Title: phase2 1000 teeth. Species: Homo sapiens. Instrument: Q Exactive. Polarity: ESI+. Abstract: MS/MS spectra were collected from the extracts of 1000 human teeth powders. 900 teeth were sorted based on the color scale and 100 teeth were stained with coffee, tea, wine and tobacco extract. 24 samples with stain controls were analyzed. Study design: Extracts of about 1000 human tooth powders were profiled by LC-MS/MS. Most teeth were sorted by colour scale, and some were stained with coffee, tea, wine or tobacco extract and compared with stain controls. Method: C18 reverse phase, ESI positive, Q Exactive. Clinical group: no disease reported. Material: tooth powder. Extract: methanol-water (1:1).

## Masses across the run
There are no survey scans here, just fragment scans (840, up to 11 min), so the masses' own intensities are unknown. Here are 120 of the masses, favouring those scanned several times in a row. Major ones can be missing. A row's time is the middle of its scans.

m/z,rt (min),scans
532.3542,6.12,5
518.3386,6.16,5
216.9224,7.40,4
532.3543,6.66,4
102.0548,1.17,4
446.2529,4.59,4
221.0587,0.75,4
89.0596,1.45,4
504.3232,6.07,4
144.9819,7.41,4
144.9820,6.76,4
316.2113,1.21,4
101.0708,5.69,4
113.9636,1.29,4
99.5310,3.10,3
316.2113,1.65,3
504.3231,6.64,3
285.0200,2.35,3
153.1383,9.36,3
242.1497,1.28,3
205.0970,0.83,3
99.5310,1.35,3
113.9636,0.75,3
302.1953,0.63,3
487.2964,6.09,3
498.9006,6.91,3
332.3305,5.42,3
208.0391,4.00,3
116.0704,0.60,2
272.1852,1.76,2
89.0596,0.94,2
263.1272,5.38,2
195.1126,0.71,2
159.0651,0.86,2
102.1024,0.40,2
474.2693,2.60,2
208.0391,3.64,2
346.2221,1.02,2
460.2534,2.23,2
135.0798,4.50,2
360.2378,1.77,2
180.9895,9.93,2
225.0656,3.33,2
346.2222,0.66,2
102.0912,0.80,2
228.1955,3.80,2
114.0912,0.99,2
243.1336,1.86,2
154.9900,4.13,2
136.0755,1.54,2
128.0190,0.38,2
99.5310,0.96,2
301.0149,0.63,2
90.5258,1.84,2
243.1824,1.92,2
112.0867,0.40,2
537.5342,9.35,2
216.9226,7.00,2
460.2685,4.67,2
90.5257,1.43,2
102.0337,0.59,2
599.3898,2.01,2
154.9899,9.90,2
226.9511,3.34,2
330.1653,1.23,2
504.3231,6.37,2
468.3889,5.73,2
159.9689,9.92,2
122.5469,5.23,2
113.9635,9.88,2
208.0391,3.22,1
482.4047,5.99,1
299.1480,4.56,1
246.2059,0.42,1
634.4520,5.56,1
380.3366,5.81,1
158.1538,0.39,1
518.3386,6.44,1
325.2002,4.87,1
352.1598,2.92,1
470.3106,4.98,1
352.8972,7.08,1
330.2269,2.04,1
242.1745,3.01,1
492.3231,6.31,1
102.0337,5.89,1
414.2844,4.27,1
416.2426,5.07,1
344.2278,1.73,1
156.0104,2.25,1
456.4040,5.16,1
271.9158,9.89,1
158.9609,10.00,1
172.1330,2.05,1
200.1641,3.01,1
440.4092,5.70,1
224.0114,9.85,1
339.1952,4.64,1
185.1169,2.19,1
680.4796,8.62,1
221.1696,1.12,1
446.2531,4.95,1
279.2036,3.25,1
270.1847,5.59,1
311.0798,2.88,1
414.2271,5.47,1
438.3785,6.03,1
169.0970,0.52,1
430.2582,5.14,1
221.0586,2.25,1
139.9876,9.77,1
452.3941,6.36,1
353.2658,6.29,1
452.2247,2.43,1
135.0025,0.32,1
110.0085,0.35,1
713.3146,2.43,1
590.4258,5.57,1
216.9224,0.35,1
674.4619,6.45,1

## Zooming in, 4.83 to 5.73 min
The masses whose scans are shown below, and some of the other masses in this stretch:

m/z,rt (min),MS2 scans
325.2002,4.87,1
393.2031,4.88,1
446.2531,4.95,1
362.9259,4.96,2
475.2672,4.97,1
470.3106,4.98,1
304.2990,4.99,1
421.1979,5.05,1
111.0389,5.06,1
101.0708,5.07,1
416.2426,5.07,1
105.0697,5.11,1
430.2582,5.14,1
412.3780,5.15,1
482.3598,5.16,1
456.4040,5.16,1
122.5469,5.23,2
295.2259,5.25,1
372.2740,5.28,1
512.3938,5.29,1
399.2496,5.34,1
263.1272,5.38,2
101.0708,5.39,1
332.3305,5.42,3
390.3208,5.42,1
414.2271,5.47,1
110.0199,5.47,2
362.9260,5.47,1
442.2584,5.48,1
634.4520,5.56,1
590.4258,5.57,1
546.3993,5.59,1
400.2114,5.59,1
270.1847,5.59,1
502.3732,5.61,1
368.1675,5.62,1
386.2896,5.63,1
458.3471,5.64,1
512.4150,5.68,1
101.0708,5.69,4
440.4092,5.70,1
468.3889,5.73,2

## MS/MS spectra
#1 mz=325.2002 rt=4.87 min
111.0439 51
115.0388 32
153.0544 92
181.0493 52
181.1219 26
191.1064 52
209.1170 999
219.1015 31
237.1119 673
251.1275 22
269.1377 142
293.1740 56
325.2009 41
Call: Ion C18H29O5+, likely [M+H]+ of C18H28O5; structure open.
Peaks: 325.2009: C18H29O5+ (precursor); 293.1740: C17H25O4+ loss of CH4O; 269.1377: C14H21O5+ loss of C4H8; 237.1119: C13H17O4+ loss of C5H12O; 209.1170: C12H17O3+; 191.1064: C12H15O2+; 181.0493: C9H9O4+; 153.0544: C8H9O3+; 111.0439: C6H7O2+

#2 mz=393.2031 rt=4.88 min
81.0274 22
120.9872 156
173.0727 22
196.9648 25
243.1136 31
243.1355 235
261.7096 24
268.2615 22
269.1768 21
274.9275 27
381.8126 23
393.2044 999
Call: Ion formula probably C21H25N6O2+.
Peaks: 393.2044: C21H25N6O2+ (precursor); 269.1768: C16H21N4+; 243.1355: C12H15N6+; 243.1136: C14H15N2O2+
Chance of each structure for C21H24N6O2 [M+H]+: 0.14 CC(=O)Nc1cccc(Nc2ncnc(NCCOc3ccc(C)cc3)n2)c1C; 0.04 CC(=O)Nc1cccc(Nc2ncnc(NCCOc3cccc(C)c3)n2)c1C; 0.82 other

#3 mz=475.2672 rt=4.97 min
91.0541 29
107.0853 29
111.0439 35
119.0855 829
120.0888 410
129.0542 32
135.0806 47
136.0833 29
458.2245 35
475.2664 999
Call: Ion C25H40NaO7+, likely [M+Na]+ of C25H40O7; structure open. Another ion of the same compound would help confirm this.
Peaks: 475.2664: C25H40NaO7+ (precursor); 135.0806: C9H11O+; 119.0855: C9H11+; 111.0439: C6H7O2+

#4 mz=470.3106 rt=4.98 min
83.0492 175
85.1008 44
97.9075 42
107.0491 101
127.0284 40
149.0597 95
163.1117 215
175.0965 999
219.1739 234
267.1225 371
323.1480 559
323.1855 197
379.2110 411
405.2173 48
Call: Elutes with scan 3, and the two masses fit one molecule, C25H40O7, as [M+Na]+ there and [M+NH4]+ here. So this ion is probably C25H44NO7+.
Peaks: 323.1855: C18H27O5+; 267.1225: C14H19O5+; 219.1739: C15H23O+; 175.0965: C8H15O4+; 163.1117: C11H15O+; 149.0597: C9H9O2+; 107.0491: C7H7O+; 85.1008: C6H13+; 83.0492: C5H7O+
Chance of each structure for C25H40O7 [M+NH4]+: 0.20 CCC(=O)OCC(CO)(CO)COC(=O)CCc1cc(C(C)(C)C)c(O)c(C(C)(C)C)c1 (in silico); 0.80 other

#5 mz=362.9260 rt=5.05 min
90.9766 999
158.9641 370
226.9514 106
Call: Likely salt cluster ion.

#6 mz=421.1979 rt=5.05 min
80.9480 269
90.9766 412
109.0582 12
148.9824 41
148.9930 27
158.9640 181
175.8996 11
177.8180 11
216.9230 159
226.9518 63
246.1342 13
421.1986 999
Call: Composition C24H30NaO5+; not identified further. Another ion of the same compound would help confirm this. Some main peaks are unassigned, so the spectrum may be mixed.

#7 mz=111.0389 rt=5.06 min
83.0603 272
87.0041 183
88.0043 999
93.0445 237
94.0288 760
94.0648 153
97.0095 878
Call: Formula: undetermined. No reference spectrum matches.

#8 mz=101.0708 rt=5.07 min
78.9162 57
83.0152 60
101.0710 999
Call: Ion formula probably C4H9N2O+. This scan alone may not settle the call.

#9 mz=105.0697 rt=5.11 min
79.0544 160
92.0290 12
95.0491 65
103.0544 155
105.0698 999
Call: Composition C8H9+; not identified further.

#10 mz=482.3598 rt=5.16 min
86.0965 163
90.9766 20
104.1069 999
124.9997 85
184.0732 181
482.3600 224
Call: Likely the lipid LPC O-16:0 (C24H52NO6P, [M+H]+).
Peaks: 482.3600: C24H53NO6P+ (precursor); 184.0732: C5H15NO4P+; 124.9997: C2H6O4P+; 104.1069: C5H14NO+; 86.0965: C5H12N+

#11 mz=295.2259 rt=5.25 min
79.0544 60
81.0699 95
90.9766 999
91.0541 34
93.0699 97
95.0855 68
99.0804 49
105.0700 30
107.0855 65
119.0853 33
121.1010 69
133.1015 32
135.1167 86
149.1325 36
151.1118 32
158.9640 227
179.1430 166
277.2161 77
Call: Ion C18H31O3+, likely [M+H]+ of C18H30O3; structure open. Some main peaks are unassigned, so the spectrum may be mixed.

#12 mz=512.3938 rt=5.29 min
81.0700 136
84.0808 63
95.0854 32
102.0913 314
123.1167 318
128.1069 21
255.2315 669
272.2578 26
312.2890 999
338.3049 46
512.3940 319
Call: Ion C29H54NO6+, likely [M+H]+ of C29H53NO6; structure open.
Peaks: 512.3940: C29H54NO6+ (precursor); 338.3049: C21H40NO2+; 312.2890: C19H38NO2+; 255.2315: C16H31O2+; 123.1167: C9H15+; 102.0913: C5H12NO+; 84.0808: C5H10N+; 81.0700: C6H9+
Chance of each structure for C29H53NO6 [M+H]+: 0.17 CCCCCCCCCCCCCC(=O)OCCN1C(C)(C)CC(OC(=O)CCC(=O)O)CC1(C)C (in silico); 0.83 other

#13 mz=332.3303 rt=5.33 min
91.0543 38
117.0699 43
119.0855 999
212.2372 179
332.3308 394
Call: [M]+ of C23H42N; probably dodecyl-[(4-ethylphenyl)methyl]-dimethylazanium, CCCCCCCCCCCC[N+](C)(C)Cc1ccc(CC)cc1 or a near isomer. Likely class: Benzene and substituted derivatives.
Peaks: 332.3308: C23H42N+ (precursor); 212.2372: C14H30N+; 119.0855: C9H11+; 117.0699: C9H9+

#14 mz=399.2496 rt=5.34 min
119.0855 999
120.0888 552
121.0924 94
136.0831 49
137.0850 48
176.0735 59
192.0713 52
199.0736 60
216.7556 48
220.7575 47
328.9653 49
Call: [M+H]+ of C18H39O7P, probably Tri(butoxyethyl)phosphate, CCCCOCCOP(=O)(OCCOCCCC)OCCOCCCC. Likely class: Organic phosphoric acids and derivatives. This scan alone may not settle the call.
Peaks: 199.0736: C6H16O5P+; 119.0855: C9H11+
Chance of each structure for C18H39O7P [M+H]+: 0.88 Tri(butoxyethyl)phosphate, CCCCOCCOP(=O)(OCCOCCCC)OCCOCCCC; 0.12 other

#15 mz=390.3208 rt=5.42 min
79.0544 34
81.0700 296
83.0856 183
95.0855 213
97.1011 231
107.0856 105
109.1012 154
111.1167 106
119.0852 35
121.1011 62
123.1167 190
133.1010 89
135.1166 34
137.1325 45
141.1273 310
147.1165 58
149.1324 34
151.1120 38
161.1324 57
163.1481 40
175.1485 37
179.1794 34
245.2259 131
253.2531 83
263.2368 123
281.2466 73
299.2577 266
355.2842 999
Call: Likely the lipid MG 18:1;O (C21H40O5, [M+NH4]+).
Peaks: 355.2842: C21H39O4+ loss of H2O + NH3; 299.2577: C18H35O3+ loss of C3H9NO2; 281.2466: C18H33O2+; 263.2368: C18H31O+; 253.2531: C17H33O+; 245.2259: C18H29+; 161.1324: C12H17+; 147.1165: C11H15+; 141.1273: C9H17O+; 137.1325: C10H17+; 133.1010: C10H13+; 123.1167: C9H15+; 121.1011: C9H13+; 111.1167: C8H15+; 109.1012: C8H13+; 107.0856: C8H11+; 97.1011: C7H13+; 95.0855: C7H11+; 83.0856: C6H11+; 81.0700: C6H9+

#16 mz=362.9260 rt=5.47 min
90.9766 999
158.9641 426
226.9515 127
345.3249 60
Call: Likely salt cluster ion.

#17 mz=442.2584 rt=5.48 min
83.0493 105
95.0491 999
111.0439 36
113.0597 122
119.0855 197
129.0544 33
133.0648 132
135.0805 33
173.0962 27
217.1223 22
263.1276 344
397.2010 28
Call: Ion formula probably C26H36NO5+. This scan alone may not settle the call.
Peaks: 263.1276: C15H19O4+; 133.0648: C9H9O+; 119.0855: C9H11+; 113.0597: C6H9O2+; 95.0491: C6H7O+; 83.0493: C5H7O+

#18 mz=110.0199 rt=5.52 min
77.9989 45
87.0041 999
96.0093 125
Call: Likely inorganic or metal-containing ion.

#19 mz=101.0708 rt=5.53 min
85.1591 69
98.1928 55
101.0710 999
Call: Ion formula probably C4H9N2O+. This scan alone may not settle the call.

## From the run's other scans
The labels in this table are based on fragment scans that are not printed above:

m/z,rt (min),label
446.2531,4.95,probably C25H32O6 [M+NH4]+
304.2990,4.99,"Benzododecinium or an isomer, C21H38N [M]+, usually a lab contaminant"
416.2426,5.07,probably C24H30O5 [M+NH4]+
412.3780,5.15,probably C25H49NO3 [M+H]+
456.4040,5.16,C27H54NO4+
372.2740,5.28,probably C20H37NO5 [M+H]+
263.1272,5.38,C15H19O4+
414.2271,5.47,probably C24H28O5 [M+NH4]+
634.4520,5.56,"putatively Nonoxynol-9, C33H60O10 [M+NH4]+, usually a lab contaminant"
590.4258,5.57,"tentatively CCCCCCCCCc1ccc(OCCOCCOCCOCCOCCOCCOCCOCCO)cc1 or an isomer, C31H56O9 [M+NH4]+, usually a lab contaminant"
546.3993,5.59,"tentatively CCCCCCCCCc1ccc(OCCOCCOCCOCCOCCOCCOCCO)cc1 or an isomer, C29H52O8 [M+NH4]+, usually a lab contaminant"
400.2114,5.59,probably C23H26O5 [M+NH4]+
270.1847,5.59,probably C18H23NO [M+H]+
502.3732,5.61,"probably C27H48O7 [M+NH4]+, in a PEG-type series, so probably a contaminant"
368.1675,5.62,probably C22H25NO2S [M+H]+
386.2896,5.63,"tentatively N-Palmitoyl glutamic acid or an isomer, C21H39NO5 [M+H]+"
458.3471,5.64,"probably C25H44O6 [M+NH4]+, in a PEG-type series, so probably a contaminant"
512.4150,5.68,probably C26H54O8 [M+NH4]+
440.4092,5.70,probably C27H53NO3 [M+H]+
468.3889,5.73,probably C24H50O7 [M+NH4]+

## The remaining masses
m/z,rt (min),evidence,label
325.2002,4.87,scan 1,probably C18H28O5 [M+H]+
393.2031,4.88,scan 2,tentatively C21H25N6O2+
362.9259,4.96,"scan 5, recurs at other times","probably a salt cluster ion (perhaps background, or a peak's tail)"
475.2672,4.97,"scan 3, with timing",probably [M+Na]+ of the molecule that gives 470.3106 (C25H40O7)
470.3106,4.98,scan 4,probably C25H40O7 [M+NH4]+
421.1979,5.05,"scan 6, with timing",probably [M+Na]+ of the molecule that gives 416.2426 (C24H30O5)
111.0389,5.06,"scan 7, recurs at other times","unknown (perhaps background, or a peak's tail)"
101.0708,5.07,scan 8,tentatively C4H9N2O+
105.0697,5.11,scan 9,probably C8H9+
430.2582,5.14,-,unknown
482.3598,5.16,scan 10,"likely LPC O-16:0, C24H52NO6P [M+H]+"
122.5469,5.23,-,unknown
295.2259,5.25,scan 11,probably C18H30O3 [M+H]+ (the spectrum may be mixed)
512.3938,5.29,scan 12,probably C29H53NO6 [M+H]+
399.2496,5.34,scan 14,"likely Tri(butoxyethyl)phosphate, C18H39O7P [M+H]+, usually a lab contaminant"
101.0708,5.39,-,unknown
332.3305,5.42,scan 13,"likely dodecyl-[(4-ethylphenyl)methyl]-dimethylazanium or an isomer, C23H42N [M]+, usually a lab contaminant"
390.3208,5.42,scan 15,"likely MG 18:1;O, C21H40O5 [M+NH4]+"
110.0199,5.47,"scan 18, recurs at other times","probably an inorganic or metal-containing ion (perhaps background, or a peak's tail)"
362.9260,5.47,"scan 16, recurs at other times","probably a salt cluster ion (perhaps background, or a peak's tail)"
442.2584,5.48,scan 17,tentatively C26H36NO5+
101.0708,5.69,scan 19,tentatively C4H9N2O+

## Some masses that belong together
- At 4.98 min, 2 masses probably come from one molecule, C25H40O7: 470.3106 [M+NH4]+ and 475.2672 [M+Na]+.
- At 5.07 min, 2 masses probably come from one molecule, C24H30O5: 416.2426 [M+NH4]+ and 421.1979 [M+Na]+.